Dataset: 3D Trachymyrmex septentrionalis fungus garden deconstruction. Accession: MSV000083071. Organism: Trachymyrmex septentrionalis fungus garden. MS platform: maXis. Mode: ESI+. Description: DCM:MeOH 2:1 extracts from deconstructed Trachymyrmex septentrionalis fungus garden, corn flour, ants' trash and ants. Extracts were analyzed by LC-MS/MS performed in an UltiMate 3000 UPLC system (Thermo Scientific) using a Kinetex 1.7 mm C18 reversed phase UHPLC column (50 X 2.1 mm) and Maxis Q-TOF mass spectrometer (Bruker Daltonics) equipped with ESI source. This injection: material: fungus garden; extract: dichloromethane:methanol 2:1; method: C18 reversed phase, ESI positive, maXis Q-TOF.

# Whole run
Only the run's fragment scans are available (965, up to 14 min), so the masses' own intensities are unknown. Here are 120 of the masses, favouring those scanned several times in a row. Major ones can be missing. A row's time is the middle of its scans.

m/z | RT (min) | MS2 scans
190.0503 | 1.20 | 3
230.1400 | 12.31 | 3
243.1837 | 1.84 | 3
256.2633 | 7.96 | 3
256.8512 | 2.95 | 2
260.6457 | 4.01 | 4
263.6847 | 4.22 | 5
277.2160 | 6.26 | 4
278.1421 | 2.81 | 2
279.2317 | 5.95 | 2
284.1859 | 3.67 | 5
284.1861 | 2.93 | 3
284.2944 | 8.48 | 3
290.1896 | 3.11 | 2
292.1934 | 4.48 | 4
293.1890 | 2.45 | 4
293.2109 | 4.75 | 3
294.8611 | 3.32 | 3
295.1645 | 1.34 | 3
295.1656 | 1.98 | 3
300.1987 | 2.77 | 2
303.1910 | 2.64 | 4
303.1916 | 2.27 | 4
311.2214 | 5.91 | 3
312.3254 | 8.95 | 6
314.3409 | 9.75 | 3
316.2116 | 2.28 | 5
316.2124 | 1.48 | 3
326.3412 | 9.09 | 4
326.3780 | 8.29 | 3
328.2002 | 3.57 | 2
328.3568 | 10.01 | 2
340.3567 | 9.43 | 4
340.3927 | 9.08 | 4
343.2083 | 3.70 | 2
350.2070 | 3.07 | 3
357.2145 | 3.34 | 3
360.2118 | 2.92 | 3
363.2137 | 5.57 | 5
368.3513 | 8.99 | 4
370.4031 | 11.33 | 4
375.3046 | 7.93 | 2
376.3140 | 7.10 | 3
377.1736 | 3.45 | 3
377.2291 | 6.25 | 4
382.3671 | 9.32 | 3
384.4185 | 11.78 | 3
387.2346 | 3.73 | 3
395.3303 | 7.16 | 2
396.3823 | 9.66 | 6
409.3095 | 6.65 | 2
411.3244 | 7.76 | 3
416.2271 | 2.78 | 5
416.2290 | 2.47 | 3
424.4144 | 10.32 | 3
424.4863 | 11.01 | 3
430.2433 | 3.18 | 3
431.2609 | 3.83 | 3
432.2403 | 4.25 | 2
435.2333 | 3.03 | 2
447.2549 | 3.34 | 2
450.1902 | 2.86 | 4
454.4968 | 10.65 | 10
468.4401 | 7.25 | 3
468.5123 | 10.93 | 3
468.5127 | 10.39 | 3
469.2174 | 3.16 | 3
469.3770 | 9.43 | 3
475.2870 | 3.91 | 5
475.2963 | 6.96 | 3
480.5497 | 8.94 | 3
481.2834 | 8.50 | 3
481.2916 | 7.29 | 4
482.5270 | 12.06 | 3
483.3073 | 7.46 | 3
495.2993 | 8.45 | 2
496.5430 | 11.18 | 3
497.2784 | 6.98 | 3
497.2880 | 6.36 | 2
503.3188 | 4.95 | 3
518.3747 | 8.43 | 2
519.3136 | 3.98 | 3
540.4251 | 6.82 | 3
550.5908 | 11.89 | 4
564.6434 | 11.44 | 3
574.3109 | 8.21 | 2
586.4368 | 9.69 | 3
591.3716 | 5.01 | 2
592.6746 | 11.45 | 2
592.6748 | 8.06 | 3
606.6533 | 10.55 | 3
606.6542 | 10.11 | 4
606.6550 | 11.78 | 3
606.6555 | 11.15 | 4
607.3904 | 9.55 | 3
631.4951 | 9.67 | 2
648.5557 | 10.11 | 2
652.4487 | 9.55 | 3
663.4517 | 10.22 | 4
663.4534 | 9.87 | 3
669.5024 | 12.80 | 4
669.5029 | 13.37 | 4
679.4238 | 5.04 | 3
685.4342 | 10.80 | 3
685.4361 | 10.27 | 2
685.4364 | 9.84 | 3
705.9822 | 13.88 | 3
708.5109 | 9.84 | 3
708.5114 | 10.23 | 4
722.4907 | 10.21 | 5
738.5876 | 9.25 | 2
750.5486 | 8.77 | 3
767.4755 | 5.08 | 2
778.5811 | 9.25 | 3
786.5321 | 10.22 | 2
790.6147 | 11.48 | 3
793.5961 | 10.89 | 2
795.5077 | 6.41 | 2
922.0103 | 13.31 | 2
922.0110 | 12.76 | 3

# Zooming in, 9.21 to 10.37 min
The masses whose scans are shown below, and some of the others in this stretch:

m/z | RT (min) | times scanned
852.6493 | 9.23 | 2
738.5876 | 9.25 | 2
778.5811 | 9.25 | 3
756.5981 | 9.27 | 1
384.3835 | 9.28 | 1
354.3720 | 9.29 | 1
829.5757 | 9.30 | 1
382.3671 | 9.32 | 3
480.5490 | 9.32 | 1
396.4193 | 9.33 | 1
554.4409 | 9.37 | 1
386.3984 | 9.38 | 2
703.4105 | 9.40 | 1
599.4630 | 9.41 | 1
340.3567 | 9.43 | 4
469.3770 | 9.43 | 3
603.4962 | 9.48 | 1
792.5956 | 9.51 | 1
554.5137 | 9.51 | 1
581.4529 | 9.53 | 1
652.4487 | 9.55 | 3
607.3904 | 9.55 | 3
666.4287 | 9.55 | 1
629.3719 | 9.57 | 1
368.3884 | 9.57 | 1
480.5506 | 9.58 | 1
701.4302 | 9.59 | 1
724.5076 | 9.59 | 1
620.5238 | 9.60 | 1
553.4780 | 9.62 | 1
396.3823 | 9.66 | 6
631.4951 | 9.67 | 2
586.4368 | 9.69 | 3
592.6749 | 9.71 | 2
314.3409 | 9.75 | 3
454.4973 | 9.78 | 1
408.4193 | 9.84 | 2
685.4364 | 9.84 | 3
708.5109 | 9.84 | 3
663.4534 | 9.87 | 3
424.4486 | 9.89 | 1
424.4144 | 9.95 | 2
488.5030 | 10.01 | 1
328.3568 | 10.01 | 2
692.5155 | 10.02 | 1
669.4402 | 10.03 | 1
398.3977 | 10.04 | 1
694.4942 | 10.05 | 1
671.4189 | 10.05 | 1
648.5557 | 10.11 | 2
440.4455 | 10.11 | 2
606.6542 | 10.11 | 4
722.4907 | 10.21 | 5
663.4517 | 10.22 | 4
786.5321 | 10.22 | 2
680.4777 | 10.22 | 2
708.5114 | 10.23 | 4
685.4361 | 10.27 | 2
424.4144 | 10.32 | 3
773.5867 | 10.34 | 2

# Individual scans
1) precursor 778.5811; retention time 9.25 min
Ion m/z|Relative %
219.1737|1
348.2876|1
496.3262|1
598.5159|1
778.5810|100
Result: A weak lead: HexCer 37:2;O3, C43H81NO9, [M+Na]+. A better scan would help confirm this. Estimated probability 0.68.
Peaks:
348.2876 C20H39NNaO2+
598.5159 C37H69NNaO3+
778.5810 C43H81NNaO9+ (precursor)

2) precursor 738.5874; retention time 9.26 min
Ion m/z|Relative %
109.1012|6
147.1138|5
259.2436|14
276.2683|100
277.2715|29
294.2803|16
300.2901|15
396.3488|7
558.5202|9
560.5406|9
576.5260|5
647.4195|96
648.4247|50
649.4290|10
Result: Ion formula C43H80NO8+; adduct and structure open. Some main peaks are unassigned, so the spectrum may be mixed.

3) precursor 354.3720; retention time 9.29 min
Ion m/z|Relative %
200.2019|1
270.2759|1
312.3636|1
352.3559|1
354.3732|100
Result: Ion formula C23H48NO+; adduct and structure open. A better scan would help confirm this.

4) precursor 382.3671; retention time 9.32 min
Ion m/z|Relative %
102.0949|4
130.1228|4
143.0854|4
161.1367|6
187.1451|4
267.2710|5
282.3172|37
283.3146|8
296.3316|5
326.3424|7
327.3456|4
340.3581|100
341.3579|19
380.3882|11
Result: C24H48NO2+; most likely C24H47NO2 as [M+H]+. No structure assigned. Estimated probability 0.87.
Peaks:
267.2710 C18H35O+
282.3172 C19H40N+
296.3316 C20H42N+ (C4H6O2 lost)
326.3424 C21H44NO+ (C3H4O lost)
340.3581 C22H46NO+ (C2H2O lost)

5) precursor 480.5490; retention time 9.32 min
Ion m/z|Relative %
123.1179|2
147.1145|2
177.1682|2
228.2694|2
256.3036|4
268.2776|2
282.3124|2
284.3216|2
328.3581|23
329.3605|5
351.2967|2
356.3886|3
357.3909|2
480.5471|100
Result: Low-mass fragments fit 123.1179 C9H15+. No formula scored well. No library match.

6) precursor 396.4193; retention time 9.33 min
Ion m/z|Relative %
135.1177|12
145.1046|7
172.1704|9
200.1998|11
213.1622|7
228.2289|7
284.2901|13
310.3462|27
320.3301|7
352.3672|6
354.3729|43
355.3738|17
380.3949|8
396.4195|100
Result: Best ion formula, uncertain: C26H54NO+.

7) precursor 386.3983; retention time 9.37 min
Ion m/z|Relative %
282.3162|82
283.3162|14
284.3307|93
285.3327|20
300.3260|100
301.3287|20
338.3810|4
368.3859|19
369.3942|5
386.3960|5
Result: C24H52NO2+; most likely C24H51NO2 as [M+H]+. No structure assigned. Estimated probability 0.72.
Peaks:
282.3162 C19H40N+
284.3307 C19H42N+
300.3260 C19H42NO+ (C5H10O lost)
338.3810 C23H48N+ (CH4O2 lost)
386.3960 C24H52NO2+ (precursor)

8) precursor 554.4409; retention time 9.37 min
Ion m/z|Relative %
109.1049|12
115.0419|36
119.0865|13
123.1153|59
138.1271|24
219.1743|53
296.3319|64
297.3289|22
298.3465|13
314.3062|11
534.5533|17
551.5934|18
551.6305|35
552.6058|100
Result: Low-mass fragments fit 119.0865 C9H11+. No formula scored well. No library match.

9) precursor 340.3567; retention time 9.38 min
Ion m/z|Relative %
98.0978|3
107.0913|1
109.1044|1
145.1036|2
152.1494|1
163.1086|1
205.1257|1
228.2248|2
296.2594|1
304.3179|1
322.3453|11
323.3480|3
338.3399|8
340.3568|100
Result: Ion formula C22H46NO+; adduct and structure open. A better scan would help confirm this.

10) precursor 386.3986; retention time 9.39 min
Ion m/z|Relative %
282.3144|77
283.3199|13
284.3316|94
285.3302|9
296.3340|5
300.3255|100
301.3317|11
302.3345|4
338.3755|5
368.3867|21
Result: Best ion formula, uncertain: C24H52NO2+. This ion alone may not settle the call. Estimated probability 0.65.
Peaks:
284.3316 C19H42N+
296.3340 C20H42N+ (C4H10O2 lost)
300.3255 C19H42NO+ (C5H10O lost)

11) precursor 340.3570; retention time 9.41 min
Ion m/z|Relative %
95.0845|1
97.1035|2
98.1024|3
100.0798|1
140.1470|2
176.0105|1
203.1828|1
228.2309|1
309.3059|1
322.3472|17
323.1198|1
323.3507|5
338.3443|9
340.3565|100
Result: C22H46NO+; most likely C22H45NO as [M+H]+. No structure assigned.

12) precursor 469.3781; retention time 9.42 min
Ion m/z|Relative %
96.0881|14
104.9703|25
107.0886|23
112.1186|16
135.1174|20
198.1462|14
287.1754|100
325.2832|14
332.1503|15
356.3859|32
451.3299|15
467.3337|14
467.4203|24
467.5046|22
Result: Low-mass fragments fit 135.1174 C10H15+. No formula scored well. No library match.

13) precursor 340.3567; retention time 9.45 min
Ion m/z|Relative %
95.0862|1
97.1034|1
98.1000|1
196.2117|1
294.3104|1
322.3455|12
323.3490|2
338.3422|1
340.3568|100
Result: Ion formula C22H46NO+; adduct and structure open. A better scan would help confirm this.

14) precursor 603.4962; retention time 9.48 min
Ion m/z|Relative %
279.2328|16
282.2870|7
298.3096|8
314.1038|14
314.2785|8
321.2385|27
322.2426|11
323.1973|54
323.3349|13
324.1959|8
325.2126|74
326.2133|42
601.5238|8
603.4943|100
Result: No formula scored well. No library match.

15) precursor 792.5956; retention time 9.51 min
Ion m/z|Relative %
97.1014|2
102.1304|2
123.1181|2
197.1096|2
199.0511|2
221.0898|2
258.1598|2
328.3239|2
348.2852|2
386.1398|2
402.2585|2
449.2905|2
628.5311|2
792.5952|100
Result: Best ion formula, uncertain: C44H83NNaO9+. This ion alone may not settle the call. Estimated probability 0.78.
Peaks:
97.1014 C7H13+
123.1181 C9H15+
258.1598 C15H23NaO2+•
328.3239 C20H42NO2+
449.2905 C24H42NaO6+
628.5311 C38H71NNaO4+
792.5952 C44H83NNaO9+ (precursor)

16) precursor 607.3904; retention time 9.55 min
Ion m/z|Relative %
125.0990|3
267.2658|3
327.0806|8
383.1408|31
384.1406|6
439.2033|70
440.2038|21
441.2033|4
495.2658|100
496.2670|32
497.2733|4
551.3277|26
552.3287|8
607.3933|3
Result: C38H56O4P+; most likely C38H55O4P as [M+H]+. No structure assigned. Estimated probability 0.83. Likely class: Organic phosphoric acids and derivatives.
Peaks:
383.1408 C22H24O4P+
439.2033 C26H32O4P+
495.2658 C30H40O4P+
551.3277 C34H48O4P+ (C4H8 lost)
607.3933 C38H56O4P+ (precursor)
Candidates for C38H55O4P [M+H]+, with the chance of each:
0.20 CC(C)(C)c1ccc(OP(=O)(Oc2ccc(C(C)(C)C)cc2C(C)(C)C)Oc2ccc(C(C)(C)C)cc2C(C)(C)C)cc1 (in silico)
0.80 something else

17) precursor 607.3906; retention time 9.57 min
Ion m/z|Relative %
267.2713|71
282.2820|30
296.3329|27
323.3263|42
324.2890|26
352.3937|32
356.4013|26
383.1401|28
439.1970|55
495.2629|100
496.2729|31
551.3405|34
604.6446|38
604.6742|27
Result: Best ion formula, uncertain: C38H56O4P+. A better scan would help confirm this.

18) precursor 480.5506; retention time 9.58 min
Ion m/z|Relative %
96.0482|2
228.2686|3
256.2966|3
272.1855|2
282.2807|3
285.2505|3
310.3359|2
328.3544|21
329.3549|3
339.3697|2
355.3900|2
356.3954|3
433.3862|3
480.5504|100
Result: Best ion formula, uncertain: C33H70N+. A better scan would help confirm this.

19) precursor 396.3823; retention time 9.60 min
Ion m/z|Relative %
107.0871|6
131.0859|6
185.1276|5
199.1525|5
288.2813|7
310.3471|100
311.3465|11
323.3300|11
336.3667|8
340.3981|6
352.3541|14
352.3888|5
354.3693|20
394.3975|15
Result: Best ion formula, uncertain: C25H50NO2+. Estimated probability 0.81.
Peaks:
131.0859 C10H11+
310.3471 C21H44N+ (C4H6O2 lost)
323.3300 C22H43O+ (C3H7NO lost)

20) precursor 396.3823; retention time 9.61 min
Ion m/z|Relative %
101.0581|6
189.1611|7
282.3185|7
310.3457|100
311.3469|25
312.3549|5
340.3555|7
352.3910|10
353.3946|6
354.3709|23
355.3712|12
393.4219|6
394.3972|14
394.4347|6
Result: Best ion formula, uncertain: C25H50NO2+. A better scan would help confirm this.

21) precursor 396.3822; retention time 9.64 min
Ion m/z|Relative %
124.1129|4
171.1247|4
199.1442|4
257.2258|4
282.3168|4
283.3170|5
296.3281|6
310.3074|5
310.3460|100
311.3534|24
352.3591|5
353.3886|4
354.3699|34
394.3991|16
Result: Best ion formula, uncertain: C25H50NO2+. A better scan would help confirm this. Estimated probability 0.87.
Peaks:
124.1129 C8H14N+
282.3168 C19H40N+
310.3460 C21H44N+ (C4H6O2 lost)
352.3591 C23H46NO+ (C2H4O lost)

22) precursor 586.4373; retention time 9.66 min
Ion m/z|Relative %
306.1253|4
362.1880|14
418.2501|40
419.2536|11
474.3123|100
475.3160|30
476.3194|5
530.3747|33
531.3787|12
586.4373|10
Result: C36H61NO3P+; most likely C36H60NO3P as [M+H]+. No structure assigned. Estimated probability 0.83. Likely class: Benzene and substituted derivatives.
Peaks:
362.1880 C20H29NO3P+
418.2501 C24H37NO3P+
474.3123 C28H45NO3P+
530.3747 C32H53NO3P+ (C4H8 lost)
586.4373 C36H61NO3P+ (precursor)
Candidates for C36H60NO3P [M+H]+, with the chance of each:
0.11 CCCCN(CCCC)P(=O)(Oc1ccc(C(C)(C)C)cc1C(C)(C)C)Oc1ccc(C(C)(C)C)cc1C(C)(C)C (in silico)
0.03 CC(C)(C)c1cc(C(C)(C)C)c(OP(N)(=O)Oc2c(C(C)(C)C)cc(C(C)(C)C)cc2C(C)(C)C)c(C(C)(C)C)c1 (in silico)
0.86 something else

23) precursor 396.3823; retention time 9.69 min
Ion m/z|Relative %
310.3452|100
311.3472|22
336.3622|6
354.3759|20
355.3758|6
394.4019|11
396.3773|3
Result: Best ion formula, uncertain: C25H50NO2+. A better scan would help confirm this.

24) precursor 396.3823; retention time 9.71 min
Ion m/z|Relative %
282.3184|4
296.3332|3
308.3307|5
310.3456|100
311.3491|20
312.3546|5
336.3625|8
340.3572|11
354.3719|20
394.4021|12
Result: Best ion formula, uncertain: C25H50NO2+. A better scan would help confirm this.

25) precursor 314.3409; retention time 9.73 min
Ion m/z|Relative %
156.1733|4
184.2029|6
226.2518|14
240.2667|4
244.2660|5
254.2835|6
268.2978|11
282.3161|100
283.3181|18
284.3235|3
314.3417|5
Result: Best ion formula, uncertain: C20H44NO+. A better scan would help confirm this. Estimated probability 0.80.
Peaks:
244.2660 C15H34NO+ (C5H10 lost)
254.2835 C17H36N+ (C3H8O lost)
282.3161 C19H40N+ (CH4O lost)
314.3417 C20H44NO+ (precursor)

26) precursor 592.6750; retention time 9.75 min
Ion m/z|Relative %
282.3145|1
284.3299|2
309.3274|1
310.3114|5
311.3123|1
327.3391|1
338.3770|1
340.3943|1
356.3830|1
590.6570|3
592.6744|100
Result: Best ion formula, uncertain: C41H86N+.

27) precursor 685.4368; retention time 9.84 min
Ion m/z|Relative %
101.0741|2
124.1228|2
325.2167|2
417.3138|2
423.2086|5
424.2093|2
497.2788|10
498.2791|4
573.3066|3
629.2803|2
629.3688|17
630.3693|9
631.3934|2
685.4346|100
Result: Best ion formula, uncertain: C42H63NaO4P+. This ion alone may not settle the call.

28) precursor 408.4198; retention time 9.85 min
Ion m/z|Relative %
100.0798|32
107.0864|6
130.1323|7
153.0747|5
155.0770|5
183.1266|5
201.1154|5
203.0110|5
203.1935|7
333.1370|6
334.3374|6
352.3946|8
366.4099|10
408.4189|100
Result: Best ion formula, uncertain: C27H54NO+. A better scan would help confirm this.

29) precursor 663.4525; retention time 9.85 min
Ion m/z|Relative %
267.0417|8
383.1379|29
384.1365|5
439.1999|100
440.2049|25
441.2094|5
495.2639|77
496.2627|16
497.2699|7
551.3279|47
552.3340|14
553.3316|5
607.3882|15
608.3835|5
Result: Ion formula C42H64O4P+; adduct and structure open. A better scan would help confirm this.

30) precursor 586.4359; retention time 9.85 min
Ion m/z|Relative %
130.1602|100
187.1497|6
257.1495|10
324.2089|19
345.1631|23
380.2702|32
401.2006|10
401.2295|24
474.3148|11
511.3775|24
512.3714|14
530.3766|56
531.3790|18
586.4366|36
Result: Precursor loses C4H8 to 530.3766. Low-mass fragments fit 130.1602 C8H20N+. No formula scored well. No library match.

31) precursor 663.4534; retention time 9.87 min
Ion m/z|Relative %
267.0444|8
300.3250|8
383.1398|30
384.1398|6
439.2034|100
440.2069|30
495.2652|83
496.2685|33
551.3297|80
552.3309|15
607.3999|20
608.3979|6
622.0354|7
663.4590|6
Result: Likely Tris(2,4-di-tert-butylphenyl)phosphate, CC(C)(C)c1ccc(OP(=O)(Oc2ccc(C(C)(C)C)cc2C(C)(C)C)Oc2ccc(C(C)(C)C)cc2C(C)(C)C)c(C(C)(C)C)c1 (C42H63O4P, [M+H]+). Estimated probability 0.82. Likely class: Organic phosphoric acids and derivatives.
Peaks:
383.1398 C22H24O4P+
439.2034 C26H32O4P+
495.2652 C30H40O4P+
551.3297 C34H48O4P+
663.4590 C42H64O4P+ (precursor)
Candidates for C42H63O4P [M+H]+, with the chance of each:
0.82 Tris(2,4-di-tert-butylphenyl)phosphate, CC(C)(C)c1ccc(OP(=O)(Oc2ccc(C(C)(C)C)cc2C(C)(C)C)Oc2ccc(C(C)(C)C)cc2C(C)(C)C)c(C(C)(C)C)c1
0.18 something else

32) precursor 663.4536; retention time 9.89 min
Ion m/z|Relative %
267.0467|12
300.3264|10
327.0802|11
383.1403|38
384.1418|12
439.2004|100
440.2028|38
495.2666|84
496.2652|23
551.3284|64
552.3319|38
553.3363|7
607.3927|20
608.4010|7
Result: Likely Tris(2,4-di-tert-butylphenyl)phosphate, CC(C)(C)c1ccc(OP(=O)(Oc2ccc(C(C)(C)C)cc2C(C)(C)C)Oc2ccc(C(C)(C)C)cc2C(C)(C)C)c(C(C)(C)C)c1 (C42H63O4P, [M+H]+).

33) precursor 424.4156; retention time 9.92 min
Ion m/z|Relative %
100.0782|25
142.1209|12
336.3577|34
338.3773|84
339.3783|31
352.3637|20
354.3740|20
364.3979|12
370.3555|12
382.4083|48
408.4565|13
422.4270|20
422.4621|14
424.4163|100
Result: Best ion formula, uncertain: C27H54NO2+.

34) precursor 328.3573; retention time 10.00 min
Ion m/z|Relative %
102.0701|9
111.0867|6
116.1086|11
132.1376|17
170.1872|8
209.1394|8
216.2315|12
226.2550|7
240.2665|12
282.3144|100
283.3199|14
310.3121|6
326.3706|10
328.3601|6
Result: Ion formula C21H46NO+; adduct and structure open. A better scan would help confirm this.

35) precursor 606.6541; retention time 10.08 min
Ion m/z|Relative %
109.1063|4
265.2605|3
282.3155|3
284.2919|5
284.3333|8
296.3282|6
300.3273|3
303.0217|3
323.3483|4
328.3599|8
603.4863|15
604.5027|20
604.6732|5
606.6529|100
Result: Likely siloxane background ion. A better scan would help confirm this. Estimated probability 0.93.

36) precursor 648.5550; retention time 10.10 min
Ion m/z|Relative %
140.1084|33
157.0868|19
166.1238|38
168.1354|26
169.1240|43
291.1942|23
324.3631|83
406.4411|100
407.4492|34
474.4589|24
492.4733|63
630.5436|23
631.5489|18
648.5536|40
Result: Ion formula C40H74NO5+; adduct and structure open. Estimated probability 0.94.
Peaks:
140.1084 C8H14NO+
157.0868 C8H13O3+
166.1238 C10H16NO+
169.1240 C10H17O2+
324.3631 C22H46N+
406.4411 C28H56N+
630.5436 C40H72NO4+ (H2O lost)
648.5536 C40H74NO5+ (precursor)

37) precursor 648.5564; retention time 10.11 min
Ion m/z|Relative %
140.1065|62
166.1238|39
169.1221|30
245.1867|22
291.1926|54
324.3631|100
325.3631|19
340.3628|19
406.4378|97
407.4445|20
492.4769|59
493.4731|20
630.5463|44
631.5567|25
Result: Best ion formula, uncertain: C40H74NO5+. A better scan would help confirm this. Estimated probability 0.84.
Peaks:
140.1065 C8H14NO+
166.1238 C10H16NO+
169.1221 C10H17O2+
324.3631 C22H46N+
492.4769 C32H62NO2+
630.5463 C40H72NO4+ (H2O lost)
631.5567 C40H73NO4+•

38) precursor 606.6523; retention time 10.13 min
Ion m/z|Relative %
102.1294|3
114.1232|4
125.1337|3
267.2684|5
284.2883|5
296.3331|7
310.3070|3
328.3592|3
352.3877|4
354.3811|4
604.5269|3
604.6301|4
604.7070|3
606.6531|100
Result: Likely siloxane background ion. A better scan would help confirm this. Estimated probability 0.93.

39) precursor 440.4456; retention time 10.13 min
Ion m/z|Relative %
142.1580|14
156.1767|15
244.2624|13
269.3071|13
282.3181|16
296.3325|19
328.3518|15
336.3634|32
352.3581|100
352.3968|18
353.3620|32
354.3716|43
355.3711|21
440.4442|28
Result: Best ion formula, uncertain: C28H58NO2+. A better scan would help confirm this. Estimated probability 0.80.
Peaks:
282.3181 C19H40N+
296.3325 C20H42N+
336.3634 C23H46N+
352.3581 C23H46NO+ (C5H12O lost)
352.3968 C24H50N+ (C4H8O2 lost)
440.4442 C28H58NO2+ (precursor)

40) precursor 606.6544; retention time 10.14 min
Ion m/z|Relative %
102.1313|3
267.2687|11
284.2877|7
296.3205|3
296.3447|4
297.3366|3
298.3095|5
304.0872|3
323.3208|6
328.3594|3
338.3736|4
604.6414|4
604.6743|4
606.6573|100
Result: Likely siloxane background ion. A better scan would help confirm this. Estimated probability 0.93.

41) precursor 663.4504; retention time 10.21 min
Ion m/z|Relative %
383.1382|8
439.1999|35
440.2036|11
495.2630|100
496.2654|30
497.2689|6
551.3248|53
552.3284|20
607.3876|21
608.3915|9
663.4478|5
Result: Ion formula C42H64O4P+; adduct and structure open. A better scan would help confirm this.

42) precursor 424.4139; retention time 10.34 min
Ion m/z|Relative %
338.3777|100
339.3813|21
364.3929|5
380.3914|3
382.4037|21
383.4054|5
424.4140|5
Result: Best ion formula, uncertain: C27H54NO2+. Estimated probability 0.76.
Peaks:
338.3777 C23H48N+ (C4H6O2 lost)
364.3929 C25H50N+ (C2H4O2 lost)
382.4037 C25H52NO+ (C2H2O lost)
424.4140 C27H54NO2+ (precursor)

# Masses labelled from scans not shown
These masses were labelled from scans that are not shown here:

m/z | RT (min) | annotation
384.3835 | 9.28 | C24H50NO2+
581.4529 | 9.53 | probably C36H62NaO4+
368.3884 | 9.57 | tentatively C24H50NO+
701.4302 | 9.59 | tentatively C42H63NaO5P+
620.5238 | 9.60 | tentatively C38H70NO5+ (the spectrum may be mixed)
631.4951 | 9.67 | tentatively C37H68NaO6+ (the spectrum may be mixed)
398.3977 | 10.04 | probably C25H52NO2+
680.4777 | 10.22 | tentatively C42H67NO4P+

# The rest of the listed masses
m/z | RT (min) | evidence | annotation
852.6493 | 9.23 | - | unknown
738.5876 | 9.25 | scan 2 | probably C43H80NO8+ (the spectrum may be mixed)
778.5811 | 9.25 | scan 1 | tentatively HexCer 37:2;O3, C43H81NO9 [M+Na]+
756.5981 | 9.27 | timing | probably [M+H]+ of the molecule that gives 778.5811 (tentatively HexCer 37:2;O3)
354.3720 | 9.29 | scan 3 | probably C23H48NO+
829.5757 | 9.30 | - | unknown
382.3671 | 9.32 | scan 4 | probably C24H47NO2 [M+H]+
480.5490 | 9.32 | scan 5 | unknown
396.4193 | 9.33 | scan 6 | tentatively C26H54NO+
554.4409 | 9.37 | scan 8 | unknown
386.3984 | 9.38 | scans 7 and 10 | probably C24H51NO2 [M+H]+
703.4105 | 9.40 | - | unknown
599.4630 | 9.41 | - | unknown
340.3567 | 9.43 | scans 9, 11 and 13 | probably C22H45NO [M+H]+
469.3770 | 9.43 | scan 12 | unknown
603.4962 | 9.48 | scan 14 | unknown
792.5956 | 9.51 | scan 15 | tentatively C44H83NNaO9+
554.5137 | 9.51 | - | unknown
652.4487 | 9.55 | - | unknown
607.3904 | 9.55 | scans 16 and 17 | probably C38H55O4P [M+H]+
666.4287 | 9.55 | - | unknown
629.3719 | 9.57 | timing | probably [M+Na]+ of the molecule that gives 607.3904 (C38H55O4P)
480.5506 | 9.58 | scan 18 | tentatively C33H70N+
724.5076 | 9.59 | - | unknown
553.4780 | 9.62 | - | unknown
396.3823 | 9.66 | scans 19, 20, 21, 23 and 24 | tentatively C25H50NO2+
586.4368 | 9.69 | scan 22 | probably C36H60NO3P [M+H]+
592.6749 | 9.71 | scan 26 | tentatively C41H86N+
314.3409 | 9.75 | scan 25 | tentatively C20H44NO+
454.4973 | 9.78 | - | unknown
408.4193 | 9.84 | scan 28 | tentatively C27H54NO+
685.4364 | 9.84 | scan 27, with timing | probably [M+Na]+ of the molecule that gives 663.4534 (likely Tris(2,4-di-tert-butylphenyl)phosphate), usually a lab contaminant
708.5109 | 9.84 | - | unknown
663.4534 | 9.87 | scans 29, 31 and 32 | likely Tris(2,4-di-tert-butylphenyl)phosphate, C42H63O4P [M+H]+, usually a lab contaminant
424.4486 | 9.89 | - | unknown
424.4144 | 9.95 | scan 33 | tentatively C27H54NO2+
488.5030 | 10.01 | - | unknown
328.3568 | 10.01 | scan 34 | probably C21H46NO+
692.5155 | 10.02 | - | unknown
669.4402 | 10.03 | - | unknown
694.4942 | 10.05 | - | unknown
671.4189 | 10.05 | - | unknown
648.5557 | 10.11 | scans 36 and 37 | C40H74NO5+
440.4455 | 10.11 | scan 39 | tentatively C28H58NO2+
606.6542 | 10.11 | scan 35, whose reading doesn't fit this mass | unknown
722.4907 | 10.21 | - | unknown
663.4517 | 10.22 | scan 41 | probably C42H64O4P+
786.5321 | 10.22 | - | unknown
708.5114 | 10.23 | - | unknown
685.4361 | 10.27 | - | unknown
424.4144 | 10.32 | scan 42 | tentatively C27H54NO2+
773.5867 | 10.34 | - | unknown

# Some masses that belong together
- At 9.25 min, 2 masses probably come from one molecule, tentatively HexCer 37:2;O3 (C43H81NO9): 778.5811 [M+Na]+ and 756.5981 [M+H]+.
- At 9.55 min, 2 masses probably come from one molecule, C38H55O4P: 607.3904 [M+H]+ and 629.3719 [M+Na]+.
- At 9.87 min, 2 masses probably come from one molecule, likely Tris(2,4-di-tert-butylphenyl)phosphate (C42H63O4P), usually a lab contaminant: 663.4534 [M+H]+ and 685.4364 [M+Na]+.